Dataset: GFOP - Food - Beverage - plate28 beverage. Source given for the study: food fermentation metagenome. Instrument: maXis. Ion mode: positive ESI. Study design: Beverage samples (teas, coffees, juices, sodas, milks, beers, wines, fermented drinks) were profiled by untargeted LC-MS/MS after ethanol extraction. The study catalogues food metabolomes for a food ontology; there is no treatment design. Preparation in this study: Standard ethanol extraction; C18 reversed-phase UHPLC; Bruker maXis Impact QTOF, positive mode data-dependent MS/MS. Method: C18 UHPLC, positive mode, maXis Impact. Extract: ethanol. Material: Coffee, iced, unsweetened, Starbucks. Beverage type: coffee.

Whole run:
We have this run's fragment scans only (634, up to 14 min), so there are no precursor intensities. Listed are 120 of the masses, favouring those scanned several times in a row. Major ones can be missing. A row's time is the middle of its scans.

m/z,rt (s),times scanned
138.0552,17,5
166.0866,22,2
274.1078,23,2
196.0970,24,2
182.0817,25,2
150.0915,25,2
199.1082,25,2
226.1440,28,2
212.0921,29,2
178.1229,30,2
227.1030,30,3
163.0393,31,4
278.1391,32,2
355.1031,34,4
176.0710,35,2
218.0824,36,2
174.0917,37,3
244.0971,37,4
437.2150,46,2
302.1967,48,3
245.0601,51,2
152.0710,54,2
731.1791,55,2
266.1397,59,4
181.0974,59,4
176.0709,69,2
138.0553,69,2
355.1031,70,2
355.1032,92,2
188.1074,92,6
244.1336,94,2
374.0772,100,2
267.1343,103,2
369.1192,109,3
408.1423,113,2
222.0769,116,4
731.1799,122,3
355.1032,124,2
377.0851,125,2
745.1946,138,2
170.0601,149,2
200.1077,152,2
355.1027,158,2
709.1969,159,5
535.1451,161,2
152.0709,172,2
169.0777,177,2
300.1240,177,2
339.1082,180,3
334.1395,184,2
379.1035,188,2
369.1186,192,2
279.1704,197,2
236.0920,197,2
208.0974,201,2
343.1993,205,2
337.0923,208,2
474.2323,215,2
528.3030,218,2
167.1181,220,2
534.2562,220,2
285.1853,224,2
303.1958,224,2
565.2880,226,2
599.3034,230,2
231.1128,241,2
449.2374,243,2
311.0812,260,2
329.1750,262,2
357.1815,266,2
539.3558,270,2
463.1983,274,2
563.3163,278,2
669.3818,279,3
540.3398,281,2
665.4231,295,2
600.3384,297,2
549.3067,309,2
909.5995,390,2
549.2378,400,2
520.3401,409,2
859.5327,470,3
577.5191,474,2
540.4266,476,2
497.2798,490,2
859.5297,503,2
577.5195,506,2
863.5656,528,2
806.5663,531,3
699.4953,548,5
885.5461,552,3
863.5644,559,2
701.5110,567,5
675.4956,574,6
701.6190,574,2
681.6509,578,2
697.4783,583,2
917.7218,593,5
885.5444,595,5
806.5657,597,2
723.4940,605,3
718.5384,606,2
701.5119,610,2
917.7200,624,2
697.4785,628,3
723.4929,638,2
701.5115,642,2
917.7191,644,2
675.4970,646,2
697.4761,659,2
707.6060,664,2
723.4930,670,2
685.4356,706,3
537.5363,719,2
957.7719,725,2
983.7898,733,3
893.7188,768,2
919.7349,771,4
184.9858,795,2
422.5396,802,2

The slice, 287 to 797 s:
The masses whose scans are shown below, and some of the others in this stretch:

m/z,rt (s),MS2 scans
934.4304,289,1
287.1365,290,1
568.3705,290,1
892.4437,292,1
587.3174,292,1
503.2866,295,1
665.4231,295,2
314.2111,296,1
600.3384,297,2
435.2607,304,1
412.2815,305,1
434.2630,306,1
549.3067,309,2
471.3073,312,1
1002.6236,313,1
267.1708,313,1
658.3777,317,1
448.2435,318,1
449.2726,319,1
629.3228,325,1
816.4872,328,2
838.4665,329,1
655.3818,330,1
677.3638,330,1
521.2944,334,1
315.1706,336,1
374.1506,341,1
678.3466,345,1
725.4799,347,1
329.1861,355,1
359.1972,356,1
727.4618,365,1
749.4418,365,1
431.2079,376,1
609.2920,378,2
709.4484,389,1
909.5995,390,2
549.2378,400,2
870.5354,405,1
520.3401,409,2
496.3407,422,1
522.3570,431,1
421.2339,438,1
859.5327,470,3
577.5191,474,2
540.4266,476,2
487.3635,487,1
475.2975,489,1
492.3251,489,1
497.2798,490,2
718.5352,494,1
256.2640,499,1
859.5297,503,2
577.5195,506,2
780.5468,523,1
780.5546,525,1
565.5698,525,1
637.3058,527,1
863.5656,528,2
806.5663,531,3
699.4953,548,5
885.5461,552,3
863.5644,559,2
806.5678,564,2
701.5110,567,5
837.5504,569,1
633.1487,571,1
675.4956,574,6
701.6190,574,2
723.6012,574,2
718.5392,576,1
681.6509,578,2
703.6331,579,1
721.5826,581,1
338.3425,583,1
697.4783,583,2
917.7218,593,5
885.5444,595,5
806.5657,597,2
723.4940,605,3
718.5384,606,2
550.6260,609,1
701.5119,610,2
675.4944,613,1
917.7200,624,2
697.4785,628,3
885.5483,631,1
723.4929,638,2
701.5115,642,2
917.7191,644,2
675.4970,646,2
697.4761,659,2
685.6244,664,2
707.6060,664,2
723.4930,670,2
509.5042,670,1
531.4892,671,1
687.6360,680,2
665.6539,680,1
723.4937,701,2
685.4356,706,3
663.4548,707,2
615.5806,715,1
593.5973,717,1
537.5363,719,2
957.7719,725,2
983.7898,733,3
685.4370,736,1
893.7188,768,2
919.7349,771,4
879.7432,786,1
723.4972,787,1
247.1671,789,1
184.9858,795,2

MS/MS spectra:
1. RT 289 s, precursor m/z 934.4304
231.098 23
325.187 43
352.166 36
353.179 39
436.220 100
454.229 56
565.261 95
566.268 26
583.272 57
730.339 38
Best ion formula, uncertain: C45H60N9O13+. Confidence 0.65.
Annotated peaks:
353.179 C11H25N6O7+
352.166 C20H22N3O3+
231.098 C9H15N2O5+

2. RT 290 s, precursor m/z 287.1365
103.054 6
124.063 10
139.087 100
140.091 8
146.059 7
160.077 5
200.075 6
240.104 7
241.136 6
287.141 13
By mass alone: 139.087 C7H11N2O+, 103.054 C8H7+.

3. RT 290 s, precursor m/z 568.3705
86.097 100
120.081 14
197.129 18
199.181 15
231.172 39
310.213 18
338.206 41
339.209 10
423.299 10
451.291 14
Best ion formula, uncertain: C28H50N5O7+. Confidence 0.57.
Annotated peaks:
451.291 C23H39N4O5+
338.206 C17H28N3O4+
310.213 C16H28N3O3+
231.172 C14H21N3+•
199.181 C11H23N2O+
197.129 C10H17N2O2+
120.081 C8H10N+
86.097 C5H12N+

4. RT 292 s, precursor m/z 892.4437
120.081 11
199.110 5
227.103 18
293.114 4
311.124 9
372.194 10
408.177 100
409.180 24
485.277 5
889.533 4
C45H62N7O12+; most likely C45H61N7O12 as [M+H]+. No structure assigned. Confidence 0.78.
Annotated peaks:
311.124 C14H19N2O6+
227.103 C10H15N2O4+
120.081 C8H10N+

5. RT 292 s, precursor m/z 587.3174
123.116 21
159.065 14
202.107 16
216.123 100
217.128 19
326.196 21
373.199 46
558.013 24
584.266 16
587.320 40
Unassigned.

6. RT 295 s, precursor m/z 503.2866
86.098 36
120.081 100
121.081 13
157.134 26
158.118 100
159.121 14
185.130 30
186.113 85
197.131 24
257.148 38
Best ion formula, uncertain: C26H39N4O6+. Confidence 0.57.
Annotated peaks:
186.113 C9H16NO3+
158.118 C8H16NO2+
157.134 C8H17N2O+
120.081 C8H10N+

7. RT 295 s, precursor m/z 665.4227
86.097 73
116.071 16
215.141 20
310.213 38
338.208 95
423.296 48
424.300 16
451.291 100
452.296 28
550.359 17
C33H57N6O8+; most likely C33H56N6O8 as [M+H]+. No structure assigned. Confidence 0.97.
Annotated peaks:
550.359 C28H48N5O6+
451.291 C23H39N4O5+
338.208 C17H28N3O4+
310.213 C16H28N3O3+
116.071 C5H10NO2+
86.097 C5H12N+

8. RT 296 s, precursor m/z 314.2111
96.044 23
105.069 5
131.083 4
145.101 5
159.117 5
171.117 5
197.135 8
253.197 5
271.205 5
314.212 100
Precursor loses HNCO to 271.205. By mass alone: 171.117 C13H15+, 159.117 C12H15+, 145.101 C11H13+, 105.069 C8H9+.

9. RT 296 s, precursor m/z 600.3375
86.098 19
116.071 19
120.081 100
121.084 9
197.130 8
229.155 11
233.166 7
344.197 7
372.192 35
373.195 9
C31H46N5O7+; most likely C31H45N5O7 as [M+H]+. No structure assigned. Confidence 1.00. Likely class: Polypeptides.
Annotated peaks:
372.192 C20H26N3O4+
344.197 C19H26N3O3+
233.166 C14H21N2O+
229.155 C11H21N2O3+
197.130 C10H17N2O2+
120.081 C8H10N+
116.071 C5H10NO2+
Chance of each structure for C31H45N5O7 [M+H]+:
CCC(C)C(NC(=O)C(Cc1ccccc1)NC(=O)C(CC(C)C)NC(=O)C1CCC(=O)N1)C(=O)N1CCCC1C(=O)O (in silico) (0.09)
CCC(C)C(NC(=O)C1CCC(=O)N1)C(=O)NC(Cc1ccccc1)C(=O)NC(C(=O)N1CCCC1C(=O)O)C(C)CC (in silico) (0.07)
other (0.84)

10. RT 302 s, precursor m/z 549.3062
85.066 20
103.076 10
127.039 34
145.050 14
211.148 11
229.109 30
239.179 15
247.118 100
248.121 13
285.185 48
The ion is C30H45O9+. Confidence 0.98.
Annotated peaks:
285.185 C19H25O2+
247.118 C11H19O6+
239.179 C18H23+
211.148 C16H19+
145.050 C6H9O4+
127.039 C6H7O3+
103.076 C5H11O2+
85.066 C5H9O+
Chance of each structure for C30H46O10 [M+H-H2O]+:
C=C1C2CCC3C4(C)CC(OC5OC(CO)C(O)C(O)C5OC(=O)CC(C)C)CC(C(=O)O)C4CCC3(C2)C1O (0.08)
C=C1C2CCC3C4(C)CC(OC5OC(COC(=O)CC(C)C)C(O)C(O)C5O)CC(C(=O)O)C4CCC3(C2)C1O (0.06)
other (0.86)

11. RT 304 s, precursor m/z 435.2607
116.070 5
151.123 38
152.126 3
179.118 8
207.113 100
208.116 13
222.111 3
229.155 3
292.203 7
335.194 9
Ranked ion formulas (unconfirmed): C22H35N4O5+ 0.13. By mass alone: 151.123 C9H15N2+, 116.070 C5H10NO2+.

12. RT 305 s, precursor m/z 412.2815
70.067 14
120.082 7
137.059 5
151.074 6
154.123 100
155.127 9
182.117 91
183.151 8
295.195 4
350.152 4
C21H38N3O5+; most likely C21H37N3O5 as [M+H]+. No structure assigned. This ion alone may not settle the call. Confidence 0.92.
Annotated peaks:
182.117 C10H16NO2+
154.123 C9H16NO+
120.082 C8H10N+

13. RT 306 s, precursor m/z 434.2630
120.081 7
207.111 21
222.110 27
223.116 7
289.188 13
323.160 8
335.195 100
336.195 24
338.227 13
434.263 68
Elutes with scan 12, and together they fit one molecule, C21H37N3O5, as [M+H]+ there and [M+Na]+ here. So this ion is probably C21H37N3NaO5+.
Annotated peaks:
434.263 C21H37N3NaO5+ (precursor)
335.195 C16H28N2NaO4+
323.160 C16H23N2O5+
289.188 C15H26N2NaO2+
222.110 C10H17NNaO3+
207.111 C9H16N2NaO2+
120.081 C8H10N+

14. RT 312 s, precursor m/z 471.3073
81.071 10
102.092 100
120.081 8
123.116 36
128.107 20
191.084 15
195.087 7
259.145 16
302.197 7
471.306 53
Best ion formula, uncertain: C24H43N2O7+. This scan alone may not settle the call. Confidence 0.76.
Annotated peaks:
471.306 C24H43N2O7+ (precursor)
302.197 C15H28NO5+
259.145 C15H19N2O2+
195.087 C7H15O6+
128.107 C7H14NO+
120.081 C8H10N+
102.092 C5H12NO+
81.071 C6H9+

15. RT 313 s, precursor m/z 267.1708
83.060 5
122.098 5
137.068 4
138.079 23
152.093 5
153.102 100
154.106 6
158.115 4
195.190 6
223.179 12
Best ion formula, uncertain: C14H23N2O3+. The call may need more than this one scan. Confidence 0.78.
Annotated peaks:
153.102 C8H13N2O+
138.079 C7H10N2O+•
83.060 C4H7N2+

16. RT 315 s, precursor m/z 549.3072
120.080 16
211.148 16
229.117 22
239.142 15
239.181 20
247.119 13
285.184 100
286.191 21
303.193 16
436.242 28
By mass alone: 120.080 C8H10N+. Commonly read as 120.080 (phenylalanine immonium), though other structures fit.

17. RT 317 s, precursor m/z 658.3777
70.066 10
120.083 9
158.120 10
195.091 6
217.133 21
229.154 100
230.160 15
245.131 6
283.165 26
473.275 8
C34H52N5O8+; most likely C34H51N5O8 as [M+H]+. No structure assigned. Confidence 0.73.
Annotated peaks:
283.165 C14H23N2O4+
229.154 C11H21N2O3+
217.133 C13H17N2O+
195.091 C13H11N2+
70.066 C4H8N+

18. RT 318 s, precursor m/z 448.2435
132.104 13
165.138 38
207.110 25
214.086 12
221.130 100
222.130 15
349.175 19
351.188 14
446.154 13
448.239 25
By mass alone: 165.138 C10H17N2+.

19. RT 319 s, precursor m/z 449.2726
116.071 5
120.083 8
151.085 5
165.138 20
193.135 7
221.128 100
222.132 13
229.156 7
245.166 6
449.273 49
By mass alone: 116.071 C5H10NO2+.

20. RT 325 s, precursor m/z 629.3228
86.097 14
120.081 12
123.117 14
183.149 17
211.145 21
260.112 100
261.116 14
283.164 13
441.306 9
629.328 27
By mass alone: 123.117 C9H15+, 120.081 C8H10N+, 86.097 C5H12N+.

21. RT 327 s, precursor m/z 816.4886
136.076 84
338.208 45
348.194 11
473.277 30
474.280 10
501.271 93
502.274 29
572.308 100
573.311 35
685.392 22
C41H66N7O10+; most likely C41H65N7O10 as [M+H]+. No structure assigned. Confidence 0.75.
Annotated peaks:
685.392 C35H53N6O8+
572.308 C29H42N5O7+
136.076 C8H10NO+

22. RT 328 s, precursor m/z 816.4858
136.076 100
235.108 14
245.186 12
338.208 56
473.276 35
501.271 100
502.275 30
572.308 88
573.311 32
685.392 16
C41H66N7O10+; most likely C41H65N7O10 as [M+H]+. No structure assigned. Confidence 0.75.
Annotated peaks:
685.392 C35H53N6O8+
572.308 C29H42N5O7+
245.186 C12H25N2O3+
235.108 C12H15N2O3+
136.076 C8H10NO+

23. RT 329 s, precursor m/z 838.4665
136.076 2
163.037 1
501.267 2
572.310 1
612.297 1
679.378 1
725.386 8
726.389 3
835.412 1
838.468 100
Comes out with scan 21, and together they fit one molecule, C41H65N7O10, as [M+H]+ there and [M+Na]+ here. That would make the ion C41H65N7NaO10+.
Annotated peaks:
838.468 C41H65N7NaO10+ (precursor)
679.378 C34H52N6NaO7+
136.076 C8H10NO+

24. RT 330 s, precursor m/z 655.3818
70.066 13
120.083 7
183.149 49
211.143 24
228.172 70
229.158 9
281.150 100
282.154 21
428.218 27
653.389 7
C34H51N6O7+; most likely C34H50N6O7 as [M+H]+. No structure assigned. Confidence 0.84.
Annotated peaks:
428.218 C23H30N3O5+
229.158 C16H21O+
228.172 C11H22N3O2+
211.143 C9H17N5O+•
183.149 C10H19N2O+
70.066 C4H8N+

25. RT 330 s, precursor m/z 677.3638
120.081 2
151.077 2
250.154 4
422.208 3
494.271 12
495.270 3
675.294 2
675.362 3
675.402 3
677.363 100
Elutes with scan 24, and together they fit one molecule, C34H50N6O7, as [M+H]+ there and [M+Na]+ here. So this ion is probably C34H50N6NaO7+.
Annotated peaks:
677.363 C34H50N6NaO7+ (precursor)
120.081 C8H10N+

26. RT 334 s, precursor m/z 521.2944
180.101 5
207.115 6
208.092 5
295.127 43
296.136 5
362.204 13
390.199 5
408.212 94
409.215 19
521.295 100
C24H42N4NaO7+; most likely C24H42N4O7 as [M+Na]+. No structure assigned. Confidence 0.93. Likely class: Carboxylic acids and derivatives.
Annotated peaks:
521.295 C24H42N4NaO7+ (precursor)
390.199 C18H29N3NaO5+
362.204 C17H29N3NaO4+
295.127 C12H20N2NaO5+

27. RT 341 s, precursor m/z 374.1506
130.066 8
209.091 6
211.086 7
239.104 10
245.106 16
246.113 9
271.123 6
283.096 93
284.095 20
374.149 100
Best ion formula, uncertain: C22H20N3O3+. Confidence 0.83.
Annotated peaks:
374.149 C22H20N3O3+ (precursor)
284.095 C19H12N2O+•
283.096 C15H13N3O3+•
271.123 C19H15N2+
246.113 C14H16NO3+
245.106 C14H15NO3+•
211.086 C13H11N2O+
209.091 C10H13N2O3+
130.066 C9H8N+

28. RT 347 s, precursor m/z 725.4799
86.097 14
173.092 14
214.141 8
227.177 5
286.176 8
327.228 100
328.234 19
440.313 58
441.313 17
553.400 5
By mass alone: 173.092 C7H13N2O3+, 86.097 C5H12N+.

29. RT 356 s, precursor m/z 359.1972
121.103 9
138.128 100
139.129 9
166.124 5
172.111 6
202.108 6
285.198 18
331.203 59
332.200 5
C20H27N2O4+; most likely C20H26N2O4 as [M+H]+. No structure assigned. Confidence 0.90.
Annotated peaks:
331.203 C19H27N2O3+
285.198 C18H25N2O+
202.108 C9H16NO4+
166.124 C10H16NO+
138.128 C9H16N+

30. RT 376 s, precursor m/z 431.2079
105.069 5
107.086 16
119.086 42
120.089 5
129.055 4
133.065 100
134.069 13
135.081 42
Ranked ion formulas (unconfirmed): C25H27N4O3+ 0.43. By mass alone: 135.081 C9H11O+, 119.086 C9H11+, 107.086 C8H11+.

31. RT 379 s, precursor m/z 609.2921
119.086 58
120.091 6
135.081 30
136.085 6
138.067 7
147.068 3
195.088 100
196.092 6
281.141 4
By mass alone: 135.081 C9H11O+, 119.086 C9H11+.

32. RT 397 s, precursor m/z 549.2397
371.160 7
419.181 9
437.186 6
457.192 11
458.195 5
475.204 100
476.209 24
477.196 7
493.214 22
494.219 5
Ranked ion formulas (unconfirmed): C34H33N2O5+ 0.25.

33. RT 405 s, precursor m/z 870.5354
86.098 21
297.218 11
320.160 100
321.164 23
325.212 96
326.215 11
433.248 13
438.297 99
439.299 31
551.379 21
Best ion formula, uncertain: C45H72N7O10+. Confidence 0.64.
Annotated peaks:
325.212 C17H29N2O4+
320.160 C16H22N3O4+
297.218 C16H29N2O3+

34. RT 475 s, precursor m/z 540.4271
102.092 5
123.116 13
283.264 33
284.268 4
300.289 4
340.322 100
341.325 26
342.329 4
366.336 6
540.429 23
C31H58NO6+; most likely C31H57NO6 as [M+H]+. No structure assigned. Confidence 0.81.
Annotated peaks:
540.429 C31H58NO6+ (precursor)
366.336 C23H44NO2+
340.322 C21H42NO2+
300.289 C18H38NO2+
283.264 C18H35O2+
102.092 C5H12NO+
Chance of each structure for C31H57NO6 [M+H]+:
CCCCCCCCCCCCCCCC(=O)OCCN1C(C)(C)CC(OC(=O)CCC(=O)O)CC1(C)C (in silico) (0.23)
other (0.77)

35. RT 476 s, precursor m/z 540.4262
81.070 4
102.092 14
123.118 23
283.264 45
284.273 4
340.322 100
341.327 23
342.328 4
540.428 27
C31H58NO6+; most likely C31H57NO6 as [M+H]+. No structure assigned. Confidence 0.81. Likely class: Fatty Acyls.
Annotated peaks:
540.428 C31H58NO6+ (precursor)
340.322 C21H42NO2+
283.264 C18H35O2+
123.118 C9H15+
102.092 C5H12NO+
Chance of each structure for C31H57NO6 [M+H]+:
CCCCCCCCCCCCCCCC(=O)OCCN1C(C)(C)CC(OC(=O)CCC(=O)O)CC1(C)C (in silico) (0.23)
other (0.77)

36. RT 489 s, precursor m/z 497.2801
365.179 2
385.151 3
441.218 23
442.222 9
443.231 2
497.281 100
Best ion formula, uncertain: C32H37N2O3+. This scan alone may not settle the call. Confidence 0.75.
Annotated peaks:
497.281 C32H37N2O3+ (precursor)
441.218 C28H29N2O3+

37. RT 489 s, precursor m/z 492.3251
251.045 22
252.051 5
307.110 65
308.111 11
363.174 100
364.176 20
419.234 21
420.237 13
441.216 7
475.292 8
Tentatively bis(2,4-ditert-butylphenyl) hydrogen phosphate, CC(C)(C)c1ccc(OP(=O)(O)Oc2ccc(C(C)(C)C)cc2C(C)(C)C)c(C(C)(C)C)c1 (C28H43O4P, [M+NH4]+). Confidence 0.64. Likely class: Organic phosphoric acids and derivatives.
Annotated peaks:
419.234 C24H36O4P+
363.174 C20H28O4P+
307.110 C16H20O4P+
Chance of each structure for C28H43O4P [M+NH4]+:
bis(2,4-ditert-butylphenyl) hydrogen phosphate, CC(C)(C)c1ccc(OP(=O)(O)Oc2ccc(C(C)(C)C)cc2C(C)(C)C)c(C(C)(C)C)c1 (0.64)
bis(2,6-ditert-butylphenyl) hydrogen phosphate, CC(C)(C)c1cccc(C(C)(C)C)c1OP(=O)(O)Oc1c(C(C)(C)C)cccc1C(C)(C)C (0.04)
bis(3,5-ditert-butylphenyl) hydrogen phosphate, CC(C)(C)c1cc(OP(=O)(O)Oc2cc(C(C)(C)C)cc(C(C)(C)C)c2)cc(C(C)(C)C)c1 (0.03)
other (0.29)

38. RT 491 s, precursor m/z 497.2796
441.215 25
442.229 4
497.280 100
Appears at about the same time as scan 37, and the two masses fit one molecule, C28H43O4P, as [M+NH4]+ there and [M+Na]+ here. Without that clue: Best ion formula, uncertain: C32H37N2O3+. This scan alone may not settle the call.

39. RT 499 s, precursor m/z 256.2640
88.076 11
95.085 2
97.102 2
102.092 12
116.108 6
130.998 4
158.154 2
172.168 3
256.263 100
Likely Palmitamide, CCCCCCCCCCCCCCCC(N)=O or a close isomer (C16H33NO, [M+H]+). Confidence 0.74.
Annotated peaks:
256.263 C16H34NO+ (precursor)
158.154 C9H20NO+
116.108 C6H14NO+
102.092 C5H12NO+
97.102 C7H13+
95.085 C7H11+
88.076 C4H10NO+

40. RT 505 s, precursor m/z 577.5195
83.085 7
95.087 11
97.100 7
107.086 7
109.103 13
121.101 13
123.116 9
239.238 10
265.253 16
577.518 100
By mass alone: 121.101 C9H13+, 107.086 C8H11+.

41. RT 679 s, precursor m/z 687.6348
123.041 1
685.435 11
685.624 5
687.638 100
Best ion formula, uncertain: C42H84N2NaO3+. This ion alone may not settle the call.

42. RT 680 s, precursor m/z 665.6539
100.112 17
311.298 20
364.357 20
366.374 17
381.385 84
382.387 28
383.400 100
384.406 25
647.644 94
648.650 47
Ranked ion formulas (unconfirmed): C42H85N2O3+ 0.72. Top candidate: [M+H]+ of C42H84N2O3. Assuming C42H85N2O3+: peaks explained: 647.644 C42H83N2O2+, 383.400 C24H51N2O+, 381.385 C24H49N2O+, 366.374 C24H48NO+, 364.357 C24H46NO+, 100.112 C6H14N+. Precursor loses H2O to 647.644.

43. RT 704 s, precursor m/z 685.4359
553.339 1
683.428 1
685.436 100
The ion is C42H63NaO4P+. This ion alone may not settle the call.

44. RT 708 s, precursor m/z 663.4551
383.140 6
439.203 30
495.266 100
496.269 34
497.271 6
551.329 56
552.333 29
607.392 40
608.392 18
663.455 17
Tris(2,4-di-tert-butylphenyl)phosphate, C42H63O4P, [M+H]+, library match (level 2). SMILES CC(C)(C)c1ccc(OP(=O)(Oc2ccc(C(C)(C)C)cc2C(C)(C)C)Oc2ccc(C(C)(C)C)cc2C(C)(C)C)c(C(C)(C)C)c1. Class: Organic phosphoric acids and derivatives.
Annotated peaks:
663.455 C42H64O4P+ (precursor)
607.392 C38H56O4P+
551.329 C34H48O4P+
495.266 C30H40O4P+
439.203 C26H32O4P+
383.140 C22H24O4P+

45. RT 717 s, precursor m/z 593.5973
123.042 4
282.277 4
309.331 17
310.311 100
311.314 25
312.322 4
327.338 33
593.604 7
Likely CCCCCCCCCCCCCCCCCC(=O)NCCNC(=O)CCCCCCCCCCCCCCCCC or a close isomer (C38H76N2O2, [M+H]+). Confidence 0.75.
Annotated peaks:
593.604 C38H77N2O2+ (precursor)
327.338 C20H43N2O+
310.311 C20H40NO+

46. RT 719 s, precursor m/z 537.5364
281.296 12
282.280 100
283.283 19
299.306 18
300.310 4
Tentatively N-[2-(hexadecanoylamino)ethyl]hexadecanamide, CCCCCCCCCCCCCCCC(=O)NCCNC(=O)CCCCCCCCCCCCCCC or a related isomer (C34H68N2O2, [M+H]+). Confidence 0.68. Likely class: Fatty Acyls.
Annotated peaks:
299.306 C18H39N2O+
282.280 C18H36NO+
281.296 C18H37N2+

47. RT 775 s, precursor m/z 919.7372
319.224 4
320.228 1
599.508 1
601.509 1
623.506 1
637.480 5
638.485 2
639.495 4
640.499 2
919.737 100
Best ion formula, uncertain: C57H100NaO7+.
Annotated peaks:
919.737 C57H100NaO7+ (precursor)
639.495 C39H68NaO5+
637.480 C39H66NaO5+
623.506 C41H67O4+
319.224 C18H32NaO3+

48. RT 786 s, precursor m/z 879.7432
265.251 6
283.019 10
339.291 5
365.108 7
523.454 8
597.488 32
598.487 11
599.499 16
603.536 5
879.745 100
Best ion formula, uncertain: C57H99O6+.

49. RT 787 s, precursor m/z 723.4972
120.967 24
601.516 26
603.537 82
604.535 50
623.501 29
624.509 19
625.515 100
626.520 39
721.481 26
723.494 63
C39H73NaO8P+; most likely C39H73O8P as [M+Na]+. No structure assigned.

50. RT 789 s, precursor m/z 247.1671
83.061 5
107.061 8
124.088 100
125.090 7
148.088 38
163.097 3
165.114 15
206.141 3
Best ion formula, uncertain: C12H19N6+. Confidence 0.74.
Annotated peaks:
165.114 C8H13N4+
148.088 C8H10N3+
124.088 C6H10N3+
107.061 C6H7N2+
83.061 C4H7N2+

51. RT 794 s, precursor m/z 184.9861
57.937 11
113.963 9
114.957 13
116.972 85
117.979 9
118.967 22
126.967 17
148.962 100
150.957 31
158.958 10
Reads as inorganic or metal-containing ion. Confidence 0.80.

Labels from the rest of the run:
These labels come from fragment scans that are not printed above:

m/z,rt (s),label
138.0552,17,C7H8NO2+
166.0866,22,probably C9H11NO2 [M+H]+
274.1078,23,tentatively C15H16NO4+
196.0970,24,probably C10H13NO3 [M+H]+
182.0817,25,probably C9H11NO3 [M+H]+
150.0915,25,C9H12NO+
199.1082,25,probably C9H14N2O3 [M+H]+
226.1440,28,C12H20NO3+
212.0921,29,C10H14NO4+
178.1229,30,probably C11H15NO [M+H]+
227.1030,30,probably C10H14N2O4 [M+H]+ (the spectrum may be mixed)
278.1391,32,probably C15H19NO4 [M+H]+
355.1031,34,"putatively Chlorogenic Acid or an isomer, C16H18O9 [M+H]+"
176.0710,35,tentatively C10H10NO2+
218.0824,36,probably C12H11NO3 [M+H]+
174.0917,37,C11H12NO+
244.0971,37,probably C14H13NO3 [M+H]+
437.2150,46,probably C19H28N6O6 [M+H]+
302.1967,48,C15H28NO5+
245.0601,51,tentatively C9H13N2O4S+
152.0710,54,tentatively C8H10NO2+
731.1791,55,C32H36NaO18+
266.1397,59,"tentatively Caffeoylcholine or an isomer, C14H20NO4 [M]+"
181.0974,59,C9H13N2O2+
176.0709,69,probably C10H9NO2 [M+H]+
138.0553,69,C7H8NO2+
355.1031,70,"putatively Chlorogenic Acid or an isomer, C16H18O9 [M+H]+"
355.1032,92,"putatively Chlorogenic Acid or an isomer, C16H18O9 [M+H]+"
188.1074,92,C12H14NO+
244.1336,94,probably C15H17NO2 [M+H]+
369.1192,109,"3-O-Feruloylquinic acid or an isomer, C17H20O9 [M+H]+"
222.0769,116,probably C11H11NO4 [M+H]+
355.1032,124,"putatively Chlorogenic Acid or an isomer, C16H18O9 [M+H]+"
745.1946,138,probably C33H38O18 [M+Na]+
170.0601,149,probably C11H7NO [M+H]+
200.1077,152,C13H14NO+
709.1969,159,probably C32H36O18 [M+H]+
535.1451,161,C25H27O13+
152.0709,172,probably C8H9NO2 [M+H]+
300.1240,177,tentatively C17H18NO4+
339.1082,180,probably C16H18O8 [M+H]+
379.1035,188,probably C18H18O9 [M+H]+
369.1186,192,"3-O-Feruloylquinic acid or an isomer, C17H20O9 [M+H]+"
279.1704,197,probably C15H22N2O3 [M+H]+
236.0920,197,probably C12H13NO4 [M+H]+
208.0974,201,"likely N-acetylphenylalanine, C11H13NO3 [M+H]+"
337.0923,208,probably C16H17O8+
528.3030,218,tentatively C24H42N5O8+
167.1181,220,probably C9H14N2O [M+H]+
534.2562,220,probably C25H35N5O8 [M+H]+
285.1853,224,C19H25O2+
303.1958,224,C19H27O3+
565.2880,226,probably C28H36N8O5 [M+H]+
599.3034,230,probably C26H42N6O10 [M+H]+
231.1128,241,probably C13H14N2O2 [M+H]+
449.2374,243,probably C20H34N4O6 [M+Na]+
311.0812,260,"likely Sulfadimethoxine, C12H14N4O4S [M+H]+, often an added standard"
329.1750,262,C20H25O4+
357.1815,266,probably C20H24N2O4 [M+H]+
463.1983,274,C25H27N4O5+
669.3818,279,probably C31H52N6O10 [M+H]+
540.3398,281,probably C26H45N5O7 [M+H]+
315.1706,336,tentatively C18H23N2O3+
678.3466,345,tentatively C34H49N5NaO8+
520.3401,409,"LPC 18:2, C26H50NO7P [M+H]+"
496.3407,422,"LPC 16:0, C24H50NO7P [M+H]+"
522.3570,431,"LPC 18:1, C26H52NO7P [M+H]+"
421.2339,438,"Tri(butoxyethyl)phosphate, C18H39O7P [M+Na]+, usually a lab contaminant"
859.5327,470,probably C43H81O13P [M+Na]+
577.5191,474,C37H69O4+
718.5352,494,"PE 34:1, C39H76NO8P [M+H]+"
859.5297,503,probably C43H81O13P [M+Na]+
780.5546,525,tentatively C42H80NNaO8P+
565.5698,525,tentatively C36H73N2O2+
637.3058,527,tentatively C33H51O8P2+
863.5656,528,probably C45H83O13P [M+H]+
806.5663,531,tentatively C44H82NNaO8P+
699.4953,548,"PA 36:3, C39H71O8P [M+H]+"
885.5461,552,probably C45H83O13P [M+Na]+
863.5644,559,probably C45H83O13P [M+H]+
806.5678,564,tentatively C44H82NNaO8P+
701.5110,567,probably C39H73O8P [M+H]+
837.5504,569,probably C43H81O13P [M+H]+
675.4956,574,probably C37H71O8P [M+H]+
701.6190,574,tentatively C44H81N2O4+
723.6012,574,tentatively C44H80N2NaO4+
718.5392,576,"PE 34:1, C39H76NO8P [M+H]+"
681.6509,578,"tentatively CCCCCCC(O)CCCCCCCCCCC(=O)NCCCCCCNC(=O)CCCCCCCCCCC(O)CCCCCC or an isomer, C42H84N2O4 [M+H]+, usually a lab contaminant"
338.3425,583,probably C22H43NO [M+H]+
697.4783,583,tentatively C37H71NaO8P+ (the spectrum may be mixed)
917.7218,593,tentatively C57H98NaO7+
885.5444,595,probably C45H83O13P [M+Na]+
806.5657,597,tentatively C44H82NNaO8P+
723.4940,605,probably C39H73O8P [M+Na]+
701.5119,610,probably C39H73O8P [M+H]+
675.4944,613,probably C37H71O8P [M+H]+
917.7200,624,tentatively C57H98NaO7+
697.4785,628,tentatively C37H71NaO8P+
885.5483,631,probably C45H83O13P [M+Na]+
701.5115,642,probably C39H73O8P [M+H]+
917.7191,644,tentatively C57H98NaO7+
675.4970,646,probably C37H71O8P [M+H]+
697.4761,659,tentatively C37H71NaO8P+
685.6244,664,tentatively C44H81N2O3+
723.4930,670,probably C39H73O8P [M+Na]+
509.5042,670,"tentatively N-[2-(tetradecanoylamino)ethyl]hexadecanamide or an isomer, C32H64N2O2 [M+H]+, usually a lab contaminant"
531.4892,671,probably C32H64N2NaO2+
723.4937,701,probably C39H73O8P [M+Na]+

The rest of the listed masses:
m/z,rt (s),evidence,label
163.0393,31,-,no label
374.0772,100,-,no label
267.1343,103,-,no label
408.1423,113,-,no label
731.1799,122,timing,probably [2M+Na]+ of the molecule that gives 355.1032 (putatively Chlorogenic Acid or an isomer)
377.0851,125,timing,probably [M+Na]+ of the molecule that gives 355.1032 (putatively Chlorogenic Acid or an isomer)
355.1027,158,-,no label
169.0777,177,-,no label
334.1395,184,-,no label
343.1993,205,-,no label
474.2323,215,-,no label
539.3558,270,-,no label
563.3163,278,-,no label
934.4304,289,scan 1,tentatively C45H60N9O13+
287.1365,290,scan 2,no label
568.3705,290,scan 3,tentatively C28H50N5O7+
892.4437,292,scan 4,probably C45H61N7O12 [M+H]+
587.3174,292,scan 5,no label
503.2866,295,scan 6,tentatively C26H39N4O6+
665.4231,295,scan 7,probably C33H56N6O8 [M+H]+
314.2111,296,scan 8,no label
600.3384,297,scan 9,probably C31H45N5O7 [M+H]+
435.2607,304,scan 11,no label
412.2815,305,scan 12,probably C21H37N3O5 [M+H]+
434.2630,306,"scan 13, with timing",probably [M+Na]+ of the molecule that gives 412.2815 (C21H37N3O5)
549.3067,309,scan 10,C30H45O9+
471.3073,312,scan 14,tentatively C24H43N2O7+
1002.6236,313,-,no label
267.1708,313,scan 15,tentatively C14H23N2O3+
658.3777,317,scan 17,probably C34H51N5O8 [M+H]+
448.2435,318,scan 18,no label
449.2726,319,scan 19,no label
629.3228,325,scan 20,no label
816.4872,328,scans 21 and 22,probably C41H65N7O10 [M+H]+
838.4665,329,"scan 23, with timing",probably [M+Na]+ of the molecule that gives 816.4872 (C41H65N7O10)
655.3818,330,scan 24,probably C34H50N6O7 [M+H]+
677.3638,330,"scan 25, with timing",probably [M+Na]+ of the molecule that gives 655.3818 (C34H50N6O7)
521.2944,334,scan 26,probably C24H42N4O7 [M+Na]+
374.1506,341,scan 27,tentatively C22H20N3O3+
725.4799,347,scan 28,no label
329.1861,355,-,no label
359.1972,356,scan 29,probably C20H26N2O4 [M+H]+
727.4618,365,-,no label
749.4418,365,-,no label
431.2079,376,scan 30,no label
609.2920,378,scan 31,no label
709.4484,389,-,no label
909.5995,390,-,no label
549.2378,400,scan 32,no label
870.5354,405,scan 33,tentatively C45H72N7O10+
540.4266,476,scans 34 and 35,probably C31H57NO6 [M+H]+
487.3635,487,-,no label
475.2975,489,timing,"probably [M+H]+ of the molecule that gives 492.3251 (C28H43O4P), usually a lab contaminant"
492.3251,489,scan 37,"tentatively bis(2,4-ditert-butylphenyl) hydrogen phosphate, C28H43O4P [M+NH4]+, usually a lab contaminant"
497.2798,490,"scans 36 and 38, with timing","tentatively C32H37N2O3+, though it may just be [M+Na]+ of the molecule that gives 492.3251 (C28H43O4P), usually a lab contaminant"
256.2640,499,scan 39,"likely Palmitamide or an isomer, C16H33NO [M+H]+, usually a lab contaminant"
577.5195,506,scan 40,no label
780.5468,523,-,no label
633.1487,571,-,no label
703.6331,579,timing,"probably [M+Na]+ of the molecule that gives 681.6509 (C42H84N2O4), usually a lab contaminant"
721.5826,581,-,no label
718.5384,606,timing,probably [M+NH4]+ of the molecule that gives 701.5119 (C39H73O8P)
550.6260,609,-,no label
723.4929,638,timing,probably [M+Na]+ of the molecule that gives 701.5115 (C39H73O8P)
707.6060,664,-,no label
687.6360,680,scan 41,tentatively C42H84N2NaO3+
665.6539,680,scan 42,no label
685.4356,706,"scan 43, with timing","probably [M+Na]+ of the molecule that gives 663.4548 (putatively Tris(2,4-di-tert-butylphenyl)phosphate), usually a lab contaminant"
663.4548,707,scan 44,"putatively Tris(2,4-di-tert-butylphenyl)phosphate, C42H63O4P [M+H]+, usually a lab contaminant"
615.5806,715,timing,"probably [M+Na]+ of the molecule that gives 593.5973 (C38H76N2O2), usually a lab contaminant"
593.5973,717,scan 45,"likely CCCCCCCCCCCCCCCCCC(=O)NCCNC(=O)CCCCCCCCCCCCCCCCC or an isomer, C38H76N2O2 [M+H]+, usually a lab contaminant"
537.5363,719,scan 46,"tentatively N-[2-(hexadecanoylamino)ethyl]hexadecanamide or an isomer, C34H68N2O2 [M+H]+, usually a lab contaminant"
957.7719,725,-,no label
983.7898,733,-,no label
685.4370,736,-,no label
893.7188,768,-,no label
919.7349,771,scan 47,tentatively C57H100NaO7+
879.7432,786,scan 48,tentatively C57H99O6+
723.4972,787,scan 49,probably C39H73O8P [M+Na]+
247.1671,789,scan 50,tentatively C12H19N6+
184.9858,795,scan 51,probably an inorganic or metal-containing ion
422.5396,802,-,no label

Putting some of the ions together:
- At 124 s, 3 masses probably come from one molecule, putatively Chlorogenic Acid or an isomer (C16H18O9): 355.1032 [M+H]+, 377.0851 [M+Na]+ and 731.1799 [2M+Na]+.
- At 305 s, 2 masses probably come from one molecule, C21H37N3O5: 412.2815 [M+H]+ and 434.2630 [M+Na]+.
- At 328 s, 2 masses probably come from one molecule, C41H65N7O10: 816.4872 [M+H]+ and 838.4665 [M+Na]+.
- At 330 s, 2 masses probably come from one molecule, C34H50N6O7: 655.3818 [M+H]+ and 677.3638 [M+Na]+.
- At 489 s, 2 masses probably come from one molecule, tentatively bis(2,4-ditert-butylphenyl) hydrogen phosphate (C28H43O4P), usually a lab contaminant: 492.3251 [M+NH4]+ and 475.2975 [M+H]+.
- At 578 s, 2 masses probably come from one molecule, tentatively CCCCCCC(O)CCCCCCCCCCC(=O)NCCCCCCNC(=O)CCCCCCCCCCC(O)CCCCCC or an isomer (C42H84N2O4), usually a lab contaminant: 681.6509 [M+H]+ and 703.6331 [M+Na]+.
- At 610 s, 2 masses probably come from one molecule, C39H73O8P: 701.5119 [M+H]+ and 718.5384 [M+NH4]+.
- At 642 s, 2 masses probably come from one molecule, C39H73O8P: 701.5115 [M+H]+ and 723.4929 [M+Na]+.
- At 707 s, 2 masses probably come from one molecule, putatively Tris(2,4-di-tert-butylphenyl)phosphate (C42H63O4P), usually a lab contaminant: 663.4548 [M+H]+ and 685.4356 [M+Na]+.
- At 717 s, 2 masses probably come from one molecule, likely CCCCCCCCCCCCCCCCCC(=O)NCCNC(=O)CCCCCCCCCCCCCCCCC or an isomer (C38H76N2O2), usually a lab contaminant: 593.5973 [M+H]+ and 615.5806 [M+Na]+.